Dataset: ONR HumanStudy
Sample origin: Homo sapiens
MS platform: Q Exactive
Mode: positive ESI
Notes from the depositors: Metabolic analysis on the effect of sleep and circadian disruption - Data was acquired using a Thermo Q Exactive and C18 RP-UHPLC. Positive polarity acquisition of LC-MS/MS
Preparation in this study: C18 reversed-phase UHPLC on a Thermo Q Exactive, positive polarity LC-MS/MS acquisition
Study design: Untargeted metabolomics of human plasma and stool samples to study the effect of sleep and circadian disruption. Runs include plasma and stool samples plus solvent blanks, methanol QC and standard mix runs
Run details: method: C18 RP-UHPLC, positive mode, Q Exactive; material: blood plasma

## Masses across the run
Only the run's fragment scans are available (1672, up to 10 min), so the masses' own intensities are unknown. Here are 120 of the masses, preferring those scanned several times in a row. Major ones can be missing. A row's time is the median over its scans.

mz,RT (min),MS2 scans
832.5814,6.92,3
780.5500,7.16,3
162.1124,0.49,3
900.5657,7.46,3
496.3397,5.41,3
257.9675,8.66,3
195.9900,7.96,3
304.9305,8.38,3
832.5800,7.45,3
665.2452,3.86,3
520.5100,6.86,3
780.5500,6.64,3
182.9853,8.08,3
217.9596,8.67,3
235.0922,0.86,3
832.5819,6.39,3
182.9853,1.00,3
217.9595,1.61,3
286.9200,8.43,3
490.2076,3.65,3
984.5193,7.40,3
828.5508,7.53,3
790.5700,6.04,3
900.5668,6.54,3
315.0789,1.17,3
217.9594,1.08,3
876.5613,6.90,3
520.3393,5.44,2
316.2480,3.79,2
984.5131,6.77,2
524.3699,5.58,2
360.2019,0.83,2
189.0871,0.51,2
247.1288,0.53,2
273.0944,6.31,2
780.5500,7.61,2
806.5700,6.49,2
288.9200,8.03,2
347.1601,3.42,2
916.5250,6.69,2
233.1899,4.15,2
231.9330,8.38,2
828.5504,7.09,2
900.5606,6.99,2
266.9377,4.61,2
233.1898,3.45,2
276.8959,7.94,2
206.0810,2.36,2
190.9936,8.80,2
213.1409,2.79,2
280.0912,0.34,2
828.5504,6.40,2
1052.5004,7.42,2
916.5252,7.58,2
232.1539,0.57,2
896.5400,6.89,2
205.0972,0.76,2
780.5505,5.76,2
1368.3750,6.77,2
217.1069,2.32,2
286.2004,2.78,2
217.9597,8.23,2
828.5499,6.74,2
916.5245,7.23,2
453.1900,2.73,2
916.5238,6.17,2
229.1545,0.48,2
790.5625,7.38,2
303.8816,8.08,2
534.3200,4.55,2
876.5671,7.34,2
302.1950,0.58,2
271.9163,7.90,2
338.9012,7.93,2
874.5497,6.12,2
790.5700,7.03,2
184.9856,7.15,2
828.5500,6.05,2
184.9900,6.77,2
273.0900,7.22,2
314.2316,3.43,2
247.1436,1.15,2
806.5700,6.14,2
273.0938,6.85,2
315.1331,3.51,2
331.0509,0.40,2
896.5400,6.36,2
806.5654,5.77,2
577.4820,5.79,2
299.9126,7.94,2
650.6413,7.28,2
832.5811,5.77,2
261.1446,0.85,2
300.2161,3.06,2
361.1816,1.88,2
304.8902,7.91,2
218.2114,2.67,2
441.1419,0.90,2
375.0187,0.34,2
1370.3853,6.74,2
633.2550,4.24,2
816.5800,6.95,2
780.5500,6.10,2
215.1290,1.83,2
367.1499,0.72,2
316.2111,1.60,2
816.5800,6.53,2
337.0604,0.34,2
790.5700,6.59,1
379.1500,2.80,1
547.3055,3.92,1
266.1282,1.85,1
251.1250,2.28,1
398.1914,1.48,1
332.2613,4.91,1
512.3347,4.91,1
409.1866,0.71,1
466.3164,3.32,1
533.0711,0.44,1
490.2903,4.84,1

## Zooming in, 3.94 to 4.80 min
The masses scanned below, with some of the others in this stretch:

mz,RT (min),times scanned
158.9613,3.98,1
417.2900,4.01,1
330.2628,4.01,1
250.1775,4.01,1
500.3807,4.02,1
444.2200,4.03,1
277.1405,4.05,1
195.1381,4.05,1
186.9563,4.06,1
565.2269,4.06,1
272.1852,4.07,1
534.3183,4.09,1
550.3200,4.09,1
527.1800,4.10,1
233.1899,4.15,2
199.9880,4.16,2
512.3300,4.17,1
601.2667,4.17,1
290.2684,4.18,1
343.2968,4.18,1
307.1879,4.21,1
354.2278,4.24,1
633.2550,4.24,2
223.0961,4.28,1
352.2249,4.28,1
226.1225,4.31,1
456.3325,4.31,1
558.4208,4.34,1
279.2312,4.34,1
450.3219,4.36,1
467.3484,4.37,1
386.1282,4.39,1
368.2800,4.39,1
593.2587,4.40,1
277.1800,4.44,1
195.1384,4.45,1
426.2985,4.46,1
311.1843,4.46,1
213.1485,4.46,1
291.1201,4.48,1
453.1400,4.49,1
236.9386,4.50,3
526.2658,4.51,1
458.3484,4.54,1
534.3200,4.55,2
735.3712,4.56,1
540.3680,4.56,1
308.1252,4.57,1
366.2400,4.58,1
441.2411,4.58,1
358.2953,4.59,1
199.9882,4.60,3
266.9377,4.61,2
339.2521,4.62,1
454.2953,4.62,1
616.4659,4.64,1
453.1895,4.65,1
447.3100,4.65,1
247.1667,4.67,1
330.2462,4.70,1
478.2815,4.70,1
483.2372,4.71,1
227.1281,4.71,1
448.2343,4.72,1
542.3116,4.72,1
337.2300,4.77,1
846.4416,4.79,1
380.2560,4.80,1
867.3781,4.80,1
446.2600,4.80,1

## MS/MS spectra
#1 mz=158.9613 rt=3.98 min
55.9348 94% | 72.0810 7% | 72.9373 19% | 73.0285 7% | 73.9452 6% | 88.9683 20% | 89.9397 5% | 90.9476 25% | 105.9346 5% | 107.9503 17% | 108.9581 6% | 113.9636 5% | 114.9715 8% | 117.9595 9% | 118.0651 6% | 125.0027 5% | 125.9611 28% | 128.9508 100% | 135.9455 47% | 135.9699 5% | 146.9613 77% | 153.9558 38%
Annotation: Likely salt cluster ion. (p = 0.80)

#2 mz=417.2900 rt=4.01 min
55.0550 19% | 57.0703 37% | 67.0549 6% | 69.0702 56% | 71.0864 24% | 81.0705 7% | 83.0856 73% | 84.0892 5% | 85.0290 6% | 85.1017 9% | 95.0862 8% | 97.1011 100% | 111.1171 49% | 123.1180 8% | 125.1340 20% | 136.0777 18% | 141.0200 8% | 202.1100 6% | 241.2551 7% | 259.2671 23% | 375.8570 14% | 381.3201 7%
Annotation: Tentative formulas, best first: C28H37N2O+, score 0.68. The first would be C28H36N2O as [M+H]+. Assuming C28H37N2O+: assigned ions: 111.1171 C8H15+, 97.1011 C7H13+, 95.0862 C7H11+, 85.1017 C6H13+, 83.0856 C6H11+, 81.0705 C6H9+, 71.0864 C5H11+, 69.0702 C5H9+, 67.0549 C5H7+, 57.0703 C4H9+, 55.0550 C4H7+.

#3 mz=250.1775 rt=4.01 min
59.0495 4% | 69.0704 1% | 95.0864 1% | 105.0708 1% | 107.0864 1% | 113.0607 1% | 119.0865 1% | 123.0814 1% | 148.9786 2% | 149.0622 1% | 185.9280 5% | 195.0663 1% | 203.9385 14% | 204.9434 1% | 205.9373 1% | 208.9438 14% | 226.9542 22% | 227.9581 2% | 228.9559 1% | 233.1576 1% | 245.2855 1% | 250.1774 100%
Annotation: The ion is C13H25NNaO2+. Another ion of the same compound would help confirm this.

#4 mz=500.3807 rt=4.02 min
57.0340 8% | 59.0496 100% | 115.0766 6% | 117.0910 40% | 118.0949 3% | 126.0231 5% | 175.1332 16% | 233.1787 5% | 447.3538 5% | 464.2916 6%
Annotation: [M+NH4]+ of C24H50O9, probably PPG (8), CC(O)COC(C)COC(C)COC(C)COC(C)COC(C)COC(C)COC(C)CO. (p = 0.71).
Chance of each structure for C24H50O9 [M+NH4]+:
- PPG (8), CC(O)COC(C)COC(C)COC(C)COC(C)COC(C)COC(C)COC(C)CO: 0.71
- CC(O)COC(C)COC(C)COC(C)COCC(C)OCC(C)OCC(C)OCC(C)O: 0.06
- other: 0.23
Fragment ions:
- 57.0340 = C3H5O+
- 59.0496 = C3H7O+
- 117.0910 = C6H13O2+
- 175.1332 = C9H19O3+

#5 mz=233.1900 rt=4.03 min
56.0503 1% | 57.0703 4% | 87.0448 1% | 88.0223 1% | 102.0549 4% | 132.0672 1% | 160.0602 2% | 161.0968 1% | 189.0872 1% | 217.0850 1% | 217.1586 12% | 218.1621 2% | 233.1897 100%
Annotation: Ion formula probably C16H25O+. This spectrum alone may not be enough to confirm it. (p = 0.83).
Chance of each structure for C16H24O [M+H]+:
- 1-(3,5-ditert-butylphenyl)ethanone, CC(=O)c1cc(C(C)(C)C)cc(C(C)(C)C)c1: 0.22
- other: 0.78
Fragment ions:
- 57.0703 = C4H9+
- 161.0968 = C11H13O+ (loss of C5H12)
- 217.1586 = C15H21O+ (loss of CH4)
- 233.1897 = C16H25O+ precursor

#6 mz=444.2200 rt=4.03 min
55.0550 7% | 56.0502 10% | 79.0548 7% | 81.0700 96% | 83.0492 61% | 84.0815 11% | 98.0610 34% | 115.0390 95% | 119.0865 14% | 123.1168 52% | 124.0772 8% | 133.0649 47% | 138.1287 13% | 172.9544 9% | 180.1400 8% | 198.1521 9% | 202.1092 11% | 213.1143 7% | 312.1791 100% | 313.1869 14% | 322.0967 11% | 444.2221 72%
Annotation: Precursor loses C5H8O4 to 312.1791. Low-mass fragments fit 123.1168 C9H15+, 115.0390 C5H7O3+, 84.0815 C5H10N+, 81.0700 C6H9+, 79.0548 C6H7+, 56.0502 C3H6N+, 55.0550 C4H7+.

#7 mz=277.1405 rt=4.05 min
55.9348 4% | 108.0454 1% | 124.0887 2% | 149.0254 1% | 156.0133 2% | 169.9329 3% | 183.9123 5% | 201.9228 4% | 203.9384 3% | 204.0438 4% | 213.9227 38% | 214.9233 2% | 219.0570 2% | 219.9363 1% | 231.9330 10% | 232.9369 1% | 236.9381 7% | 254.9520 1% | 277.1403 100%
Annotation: Ion formula probably C14H22NaO4+. Another ion of the same compound would help confirm this.

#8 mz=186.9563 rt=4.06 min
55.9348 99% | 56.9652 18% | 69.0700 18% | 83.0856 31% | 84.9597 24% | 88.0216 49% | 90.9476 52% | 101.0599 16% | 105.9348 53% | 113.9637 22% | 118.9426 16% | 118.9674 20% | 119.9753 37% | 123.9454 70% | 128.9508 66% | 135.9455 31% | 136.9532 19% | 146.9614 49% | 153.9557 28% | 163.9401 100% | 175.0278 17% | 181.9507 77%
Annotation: Likely inorganic or metal-containing ion. (p = 0.80)

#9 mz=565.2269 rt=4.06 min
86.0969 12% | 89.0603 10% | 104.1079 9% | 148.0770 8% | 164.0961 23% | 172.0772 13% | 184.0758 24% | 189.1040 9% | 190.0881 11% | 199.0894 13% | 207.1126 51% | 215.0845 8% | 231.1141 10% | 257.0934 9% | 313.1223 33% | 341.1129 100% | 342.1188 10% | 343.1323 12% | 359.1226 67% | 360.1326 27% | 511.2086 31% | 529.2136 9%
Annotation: Low-mass fragments fit 89.0603 C4H9O2+, 86.0969 C5H12N+.

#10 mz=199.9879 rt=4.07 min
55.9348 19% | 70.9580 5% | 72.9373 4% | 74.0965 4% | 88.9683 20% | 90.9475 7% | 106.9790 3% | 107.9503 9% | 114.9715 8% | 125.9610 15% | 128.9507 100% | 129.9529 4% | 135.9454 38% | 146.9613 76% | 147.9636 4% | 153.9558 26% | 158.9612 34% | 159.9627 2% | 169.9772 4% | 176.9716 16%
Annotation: Likely inorganic or metal-containing ion. (p = 0.80)

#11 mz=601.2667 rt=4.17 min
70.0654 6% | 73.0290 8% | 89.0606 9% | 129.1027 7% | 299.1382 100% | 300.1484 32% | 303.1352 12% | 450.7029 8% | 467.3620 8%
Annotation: Ion C33H37N4O7+, likely [M+H]+ of C33H36N4O7; structure open. (p = 0.90).
Fragment ions:
- 70.0654 = C4H8N+
- 73.0290 = C3H5O2+
- 129.1027 = C6H13N2O+
- 299.1382 = C17H19N2O3+
- 300.1484 = C20H18N3+
- 303.1352 = C16H19N2O4+

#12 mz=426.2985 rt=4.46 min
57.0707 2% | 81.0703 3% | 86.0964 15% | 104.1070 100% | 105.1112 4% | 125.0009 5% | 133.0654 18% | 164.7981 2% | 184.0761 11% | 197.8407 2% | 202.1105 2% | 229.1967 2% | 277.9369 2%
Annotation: A weak lead: LPC O-12:0, C20H44NO6P, [M+H]+. (p = 0.62).
Fragment ions:
- 86.0964 = C5H12N+
- 104.1070 = C5H14NO+
- 133.0654 = C9H9O+

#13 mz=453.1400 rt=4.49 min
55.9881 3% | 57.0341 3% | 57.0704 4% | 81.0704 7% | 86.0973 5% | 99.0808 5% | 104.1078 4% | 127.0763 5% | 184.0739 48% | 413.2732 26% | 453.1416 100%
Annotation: Low-mass fragments fit 104.1078 C5H14NO+, 99.0808 C6H11O+, 86.0973 C5H12N+, 81.0704 C6H9+, 57.0704 C4H9+, 57.0341 C3H5O+.

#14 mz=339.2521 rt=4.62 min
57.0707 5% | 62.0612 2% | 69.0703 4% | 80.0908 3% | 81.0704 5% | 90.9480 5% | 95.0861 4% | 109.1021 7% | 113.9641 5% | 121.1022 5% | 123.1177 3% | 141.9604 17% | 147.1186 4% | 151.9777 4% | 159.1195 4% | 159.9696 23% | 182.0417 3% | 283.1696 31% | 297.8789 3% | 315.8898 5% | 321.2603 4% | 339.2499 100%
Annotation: Ion formula probably C18H36NaO4+. Another ion of the same compound would help confirm this.

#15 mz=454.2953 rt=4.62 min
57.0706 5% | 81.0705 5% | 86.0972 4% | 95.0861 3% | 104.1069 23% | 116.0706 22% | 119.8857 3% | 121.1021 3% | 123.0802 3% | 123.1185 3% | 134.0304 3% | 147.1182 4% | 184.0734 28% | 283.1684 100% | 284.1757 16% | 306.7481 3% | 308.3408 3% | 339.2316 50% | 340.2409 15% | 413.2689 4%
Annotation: Tentative formulas, best first: C28H40NO4+, score 0.82. The first would be C28H39NO4 as [M+H]+. Assuming C28H40NO4+: assigned ions: 413.2689 C26H37O4+, 339.2316 C23H31O2+, 283.1684 C19H23O2+, 116.0706 C5H10NO2+, 104.1069 C5H14NO+, 86.0972 C5H12N+, 81.0705 C6H9+, 57.0706 C4H9+.

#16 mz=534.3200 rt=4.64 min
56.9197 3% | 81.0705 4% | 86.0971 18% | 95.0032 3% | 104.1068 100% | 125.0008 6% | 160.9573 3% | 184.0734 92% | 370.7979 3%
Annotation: Likely the lipid PC 18:2 (C26H48NO8P, [M+H]+). (p = 0.88).
Fragment ions:
- 81.0705 = C6H9+
- 86.0971 = C5H12N+
- 104.1068 = C5H14NO+
- 184.0734 = C5H15NO4P+

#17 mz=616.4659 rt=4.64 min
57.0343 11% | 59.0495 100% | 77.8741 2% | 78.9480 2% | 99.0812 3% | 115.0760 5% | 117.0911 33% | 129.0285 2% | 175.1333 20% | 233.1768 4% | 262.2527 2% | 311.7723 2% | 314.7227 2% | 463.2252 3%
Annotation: [M+NH4]+ of C30H62O11, probably PPG (10), CC(O)COC(C)COC(C)COC(C)COC(C)COC(C)COC(C)COC(C)COC(C)COC(C)CO. (p = 0.81).
Chance of each structure for C30H62O11 [M+NH4]+:
- PPG (10), CC(O)COC(C)COC(C)COC(C)COC(C)COC(C)COC(C)COC(C)COC(C)COC(C)CO: 0.81
- CC(O)COC(C)COC(C)COC(C)COC(C)COCC(C)OCC(C)OCC(C)OCC(C)OCC(C)O: 0.06
- other: 0.13
Fragment ions:
- 57.0343 = C3H5O+
- 59.0495 = C3H7O+
- 115.0760 = C6H11O2+
- 117.0911 = C6H13O2+
- 175.1333 = C9H19O3+

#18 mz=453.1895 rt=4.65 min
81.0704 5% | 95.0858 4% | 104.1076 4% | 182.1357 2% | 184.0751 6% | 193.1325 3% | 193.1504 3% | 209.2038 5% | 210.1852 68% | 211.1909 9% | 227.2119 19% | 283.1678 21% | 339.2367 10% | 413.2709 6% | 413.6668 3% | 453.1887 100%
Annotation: Ion formula probably C24H30NaO7+. Another ion of the same compound would help confirm this.

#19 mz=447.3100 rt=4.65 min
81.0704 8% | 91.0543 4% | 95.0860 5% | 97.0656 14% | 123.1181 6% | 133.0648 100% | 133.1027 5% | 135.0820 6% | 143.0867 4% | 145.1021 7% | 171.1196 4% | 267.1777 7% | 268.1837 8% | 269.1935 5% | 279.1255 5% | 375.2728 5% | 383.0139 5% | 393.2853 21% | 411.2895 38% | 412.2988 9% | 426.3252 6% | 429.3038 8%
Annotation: Ion C27H43O5+, likely [M+H]+ of C27H42O5; structure open. A better scan would help confirm this. (p = 0.75).
Chance of each structure for C27H42O5 [M+H]+:
- O=C(O)CCCCCCCCCCCCCCCCC(=O)OCC=Cc1ccc(O)cc1 (in silico): 0.11
- other: 0.89
Fragment ions:
- 81.0704 = C6H9+
- 91.0543 = C7H7+
- 95.0860 = C7H11+
- 97.0656 = C6H9O+
- 133.0648 = C9H9O+
- 145.1021 = C11H13+
- 411.2895 = C27H39O3+ (loss of 2 H2O)

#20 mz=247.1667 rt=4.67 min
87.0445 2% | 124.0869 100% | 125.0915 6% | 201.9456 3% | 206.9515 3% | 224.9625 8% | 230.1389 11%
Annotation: Ion formula probably C12H19N6+. A better scan would help confirm this. (p = 0.76).
Fragment ions:
- 124.0869 = C6H10N3+
- 230.1389 = C12H16N5+ (loss of NH3)

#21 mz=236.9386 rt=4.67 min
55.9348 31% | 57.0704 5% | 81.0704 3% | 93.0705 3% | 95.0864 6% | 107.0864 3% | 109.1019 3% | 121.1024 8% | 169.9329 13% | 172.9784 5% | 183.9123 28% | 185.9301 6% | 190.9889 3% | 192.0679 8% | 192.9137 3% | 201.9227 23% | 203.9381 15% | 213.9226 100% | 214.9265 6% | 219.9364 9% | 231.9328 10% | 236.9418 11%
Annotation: Likely inorganic or metal-containing ion. (p = 0.80)

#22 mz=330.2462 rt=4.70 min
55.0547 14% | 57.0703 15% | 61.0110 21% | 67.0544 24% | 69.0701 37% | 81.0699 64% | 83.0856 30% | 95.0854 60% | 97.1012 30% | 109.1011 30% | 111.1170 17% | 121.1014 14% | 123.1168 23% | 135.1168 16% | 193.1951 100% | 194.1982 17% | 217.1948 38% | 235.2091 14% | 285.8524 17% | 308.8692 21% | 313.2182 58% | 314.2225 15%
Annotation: Tentative formulas, best first: C18H36NO2S+, score 0.54. The first would be C18H35NO2S as [M+H]+. Assuming C18H36NO2S+: fragments: 313.2182 C18H33O2S+, 217.1948 C16H25+, 193.1951 C14H25+, 135.1168 C10H15+, 123.1168 C9H15+, 121.1014 C9H13+, 111.1170 C8H15+, 109.1011 C8H13+, 97.1012 C7H13+, 95.0854 C7H11+, 83.0856 C6H11+, 81.0699 C6H9+, 69.0701 C5H9+, 67.0544 C5H7+, 61.0110 C2H5S+, 57.0703 C4H9+, 55.0547 C4H7+.

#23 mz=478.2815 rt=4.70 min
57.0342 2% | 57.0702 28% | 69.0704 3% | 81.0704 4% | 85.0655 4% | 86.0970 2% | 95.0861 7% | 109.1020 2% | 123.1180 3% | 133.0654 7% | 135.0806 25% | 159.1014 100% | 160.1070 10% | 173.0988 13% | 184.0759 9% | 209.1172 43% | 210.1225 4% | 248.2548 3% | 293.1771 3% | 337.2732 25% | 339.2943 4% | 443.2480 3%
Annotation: Ion formula probably C26H40NO7+. (p = 0.59).
Fragment ions:
- 57.0702 = C4H9+
- 81.0704 = C6H9+
- 95.0861 = C7H11+
- 133.0654 = C9H9O+
- 135.0806 = C9H11O+
- 159.1014 = C8H15O3+
- 184.0759 = C12H10NO+
- 209.1172 = C12H17O3+
- 337.2732 = C21H37O3+

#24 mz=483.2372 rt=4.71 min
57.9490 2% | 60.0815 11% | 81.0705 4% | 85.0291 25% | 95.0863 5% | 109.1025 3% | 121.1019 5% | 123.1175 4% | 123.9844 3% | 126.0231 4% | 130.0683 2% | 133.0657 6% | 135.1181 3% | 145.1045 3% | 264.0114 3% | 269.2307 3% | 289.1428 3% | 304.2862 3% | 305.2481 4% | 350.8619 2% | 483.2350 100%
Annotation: Low-mass fragments fit 123.1175 C9H15+, 121.1019 C9H13+, 95.0863 C7H11+, 85.0291 C4H5O2+, 81.0705 C6H9+, 60.0815 C3H10N+. Commonly read as 85.0291 (the acylcarnitine marker), though other structures fit.

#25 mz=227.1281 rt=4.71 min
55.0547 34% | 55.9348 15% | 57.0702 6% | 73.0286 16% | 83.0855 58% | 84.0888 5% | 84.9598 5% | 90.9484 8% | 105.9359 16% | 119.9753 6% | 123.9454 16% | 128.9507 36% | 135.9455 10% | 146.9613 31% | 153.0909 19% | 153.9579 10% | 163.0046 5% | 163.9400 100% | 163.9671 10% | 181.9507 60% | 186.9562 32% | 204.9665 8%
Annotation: The ion is C12H19O4+. Much of the strong signal is not assigned to this ion.

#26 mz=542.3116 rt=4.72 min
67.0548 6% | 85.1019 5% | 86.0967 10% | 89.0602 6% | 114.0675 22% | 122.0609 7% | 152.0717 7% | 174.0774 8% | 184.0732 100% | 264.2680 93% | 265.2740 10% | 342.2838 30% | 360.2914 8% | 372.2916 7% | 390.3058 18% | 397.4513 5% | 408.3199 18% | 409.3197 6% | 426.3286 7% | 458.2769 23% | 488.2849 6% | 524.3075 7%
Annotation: Ion formula probably C24H49NO10P+. A better scan would help confirm this. (p = 0.68).
Fragment ions:
- 67.0548 = C5H7+
- 85.1019 = C6H13+
- 86.0967 = C5H12N+
- 89.0602 = C4H9O2+
- 122.0609 = C7H8NO+
- 184.0732 = C5H15NO4P+
- 264.2680 = C18H34N+
- 360.2914 = C23H38NO2+

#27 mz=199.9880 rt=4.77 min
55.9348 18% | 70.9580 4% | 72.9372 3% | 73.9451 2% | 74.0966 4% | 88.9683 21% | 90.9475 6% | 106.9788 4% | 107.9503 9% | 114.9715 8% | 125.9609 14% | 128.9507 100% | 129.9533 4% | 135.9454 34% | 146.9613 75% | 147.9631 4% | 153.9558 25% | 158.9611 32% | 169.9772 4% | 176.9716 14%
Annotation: Likely inorganic or metal-containing ion. (p = 0.80)

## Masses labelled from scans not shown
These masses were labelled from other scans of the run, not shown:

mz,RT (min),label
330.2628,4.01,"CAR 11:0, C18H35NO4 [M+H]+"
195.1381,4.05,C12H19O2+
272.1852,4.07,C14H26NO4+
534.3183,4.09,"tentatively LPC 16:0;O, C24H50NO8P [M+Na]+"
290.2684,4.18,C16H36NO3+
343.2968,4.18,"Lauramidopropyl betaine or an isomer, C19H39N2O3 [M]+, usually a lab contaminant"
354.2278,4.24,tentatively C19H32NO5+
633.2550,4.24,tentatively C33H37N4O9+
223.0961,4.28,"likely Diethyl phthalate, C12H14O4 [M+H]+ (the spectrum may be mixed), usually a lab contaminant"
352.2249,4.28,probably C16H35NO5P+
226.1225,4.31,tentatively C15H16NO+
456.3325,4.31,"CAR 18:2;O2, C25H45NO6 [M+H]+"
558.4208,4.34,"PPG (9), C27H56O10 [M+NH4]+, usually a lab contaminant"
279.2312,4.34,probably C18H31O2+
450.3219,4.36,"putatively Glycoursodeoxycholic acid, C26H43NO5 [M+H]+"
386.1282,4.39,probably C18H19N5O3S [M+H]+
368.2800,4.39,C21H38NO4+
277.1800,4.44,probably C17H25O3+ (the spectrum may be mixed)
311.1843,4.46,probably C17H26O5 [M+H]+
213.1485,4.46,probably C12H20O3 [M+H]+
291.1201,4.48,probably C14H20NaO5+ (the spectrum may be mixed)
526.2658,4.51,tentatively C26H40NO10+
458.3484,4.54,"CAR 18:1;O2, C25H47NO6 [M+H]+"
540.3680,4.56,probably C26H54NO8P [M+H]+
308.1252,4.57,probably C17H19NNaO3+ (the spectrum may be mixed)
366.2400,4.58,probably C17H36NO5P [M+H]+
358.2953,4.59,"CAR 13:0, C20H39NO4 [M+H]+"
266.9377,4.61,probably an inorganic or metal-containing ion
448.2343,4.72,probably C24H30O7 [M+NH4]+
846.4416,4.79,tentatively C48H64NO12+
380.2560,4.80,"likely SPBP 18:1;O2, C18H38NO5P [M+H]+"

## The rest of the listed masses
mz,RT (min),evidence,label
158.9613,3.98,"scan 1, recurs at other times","probably a salt cluster ion (perhaps background, or a peak's tail)"
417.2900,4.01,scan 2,unknown
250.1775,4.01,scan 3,probably C13H25NNaO2+
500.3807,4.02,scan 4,"likely PPG (8), C24H50O9 [M+NH4]+, usually a lab contaminant"
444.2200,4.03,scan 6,unknown
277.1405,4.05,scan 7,tentatively C14H22NaO4+
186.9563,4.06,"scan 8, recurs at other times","probably an inorganic or metal-containing ion (perhaps background, or a peak's tail)"
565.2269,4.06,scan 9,unknown
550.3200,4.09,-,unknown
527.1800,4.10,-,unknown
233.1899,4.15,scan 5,tentatively C16H25O+
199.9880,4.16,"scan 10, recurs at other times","probably an inorganic or metal-containing ion (perhaps background, or a peak's tail)"
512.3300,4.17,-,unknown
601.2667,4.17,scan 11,probably C33H36N4O7 [M+H]+
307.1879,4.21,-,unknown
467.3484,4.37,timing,probably [M+NH4]+ of the molecule that gives 450.3219 (putatively Glycoursodeoxycholic acid)
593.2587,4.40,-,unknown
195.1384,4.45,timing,probably [M+H-H2O]+ of the molecule that gives 213.1485 (C12H20O3)
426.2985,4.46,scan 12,"tentatively LPC O-12:0, C20H44NO6P [M+H]+, often an added standard"
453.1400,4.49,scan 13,unknown
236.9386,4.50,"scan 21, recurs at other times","probably an inorganic or metal-containing ion (perhaps background, or a peak's tail)"
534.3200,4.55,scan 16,"likely PC 18:2, C26H48NO8P [M+H]+"
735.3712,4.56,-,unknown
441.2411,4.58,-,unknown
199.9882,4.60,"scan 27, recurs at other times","probably an inorganic or metal-containing ion (perhaps background, or a peak's tail)"
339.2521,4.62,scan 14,tentatively C18H36NaO4+
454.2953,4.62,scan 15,unknown
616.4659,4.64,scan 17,"likely PPG (10), C30H62O11 [M+NH4]+, usually a lab contaminant"
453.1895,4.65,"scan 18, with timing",probably [M+Na]+ of the molecule that gives 448.2343 (C24H30O7)
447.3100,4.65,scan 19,probably C27H42O5 [M+H]+
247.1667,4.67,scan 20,tentatively C12H19N6+
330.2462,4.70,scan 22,unknown
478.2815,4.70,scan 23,tentatively C26H40NO7+
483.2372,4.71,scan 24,unknown
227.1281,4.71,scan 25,probably C12H19O4+ (the spectrum may be mixed)
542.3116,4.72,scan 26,tentatively C24H49NO10P+
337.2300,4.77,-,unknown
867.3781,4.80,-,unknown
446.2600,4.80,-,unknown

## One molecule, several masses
- At 4.36 min, 2 masses probably come from one molecule, putatively Glycoursodeoxycholic acid (C26H43NO5): 450.3219 [M+H]+ and 467.3484 [M+NH4]+.
- At 4.46 min, 2 masses probably come from one molecule, C12H20O3: 213.1485 [M+H]+ and 195.1384 [M+H-H2O]+.
- At 4.72 min, 2 masses probably come from one molecule, C24H30O7: 448.2343 [M+NH4]+ and 453.1895 [M+Na]+.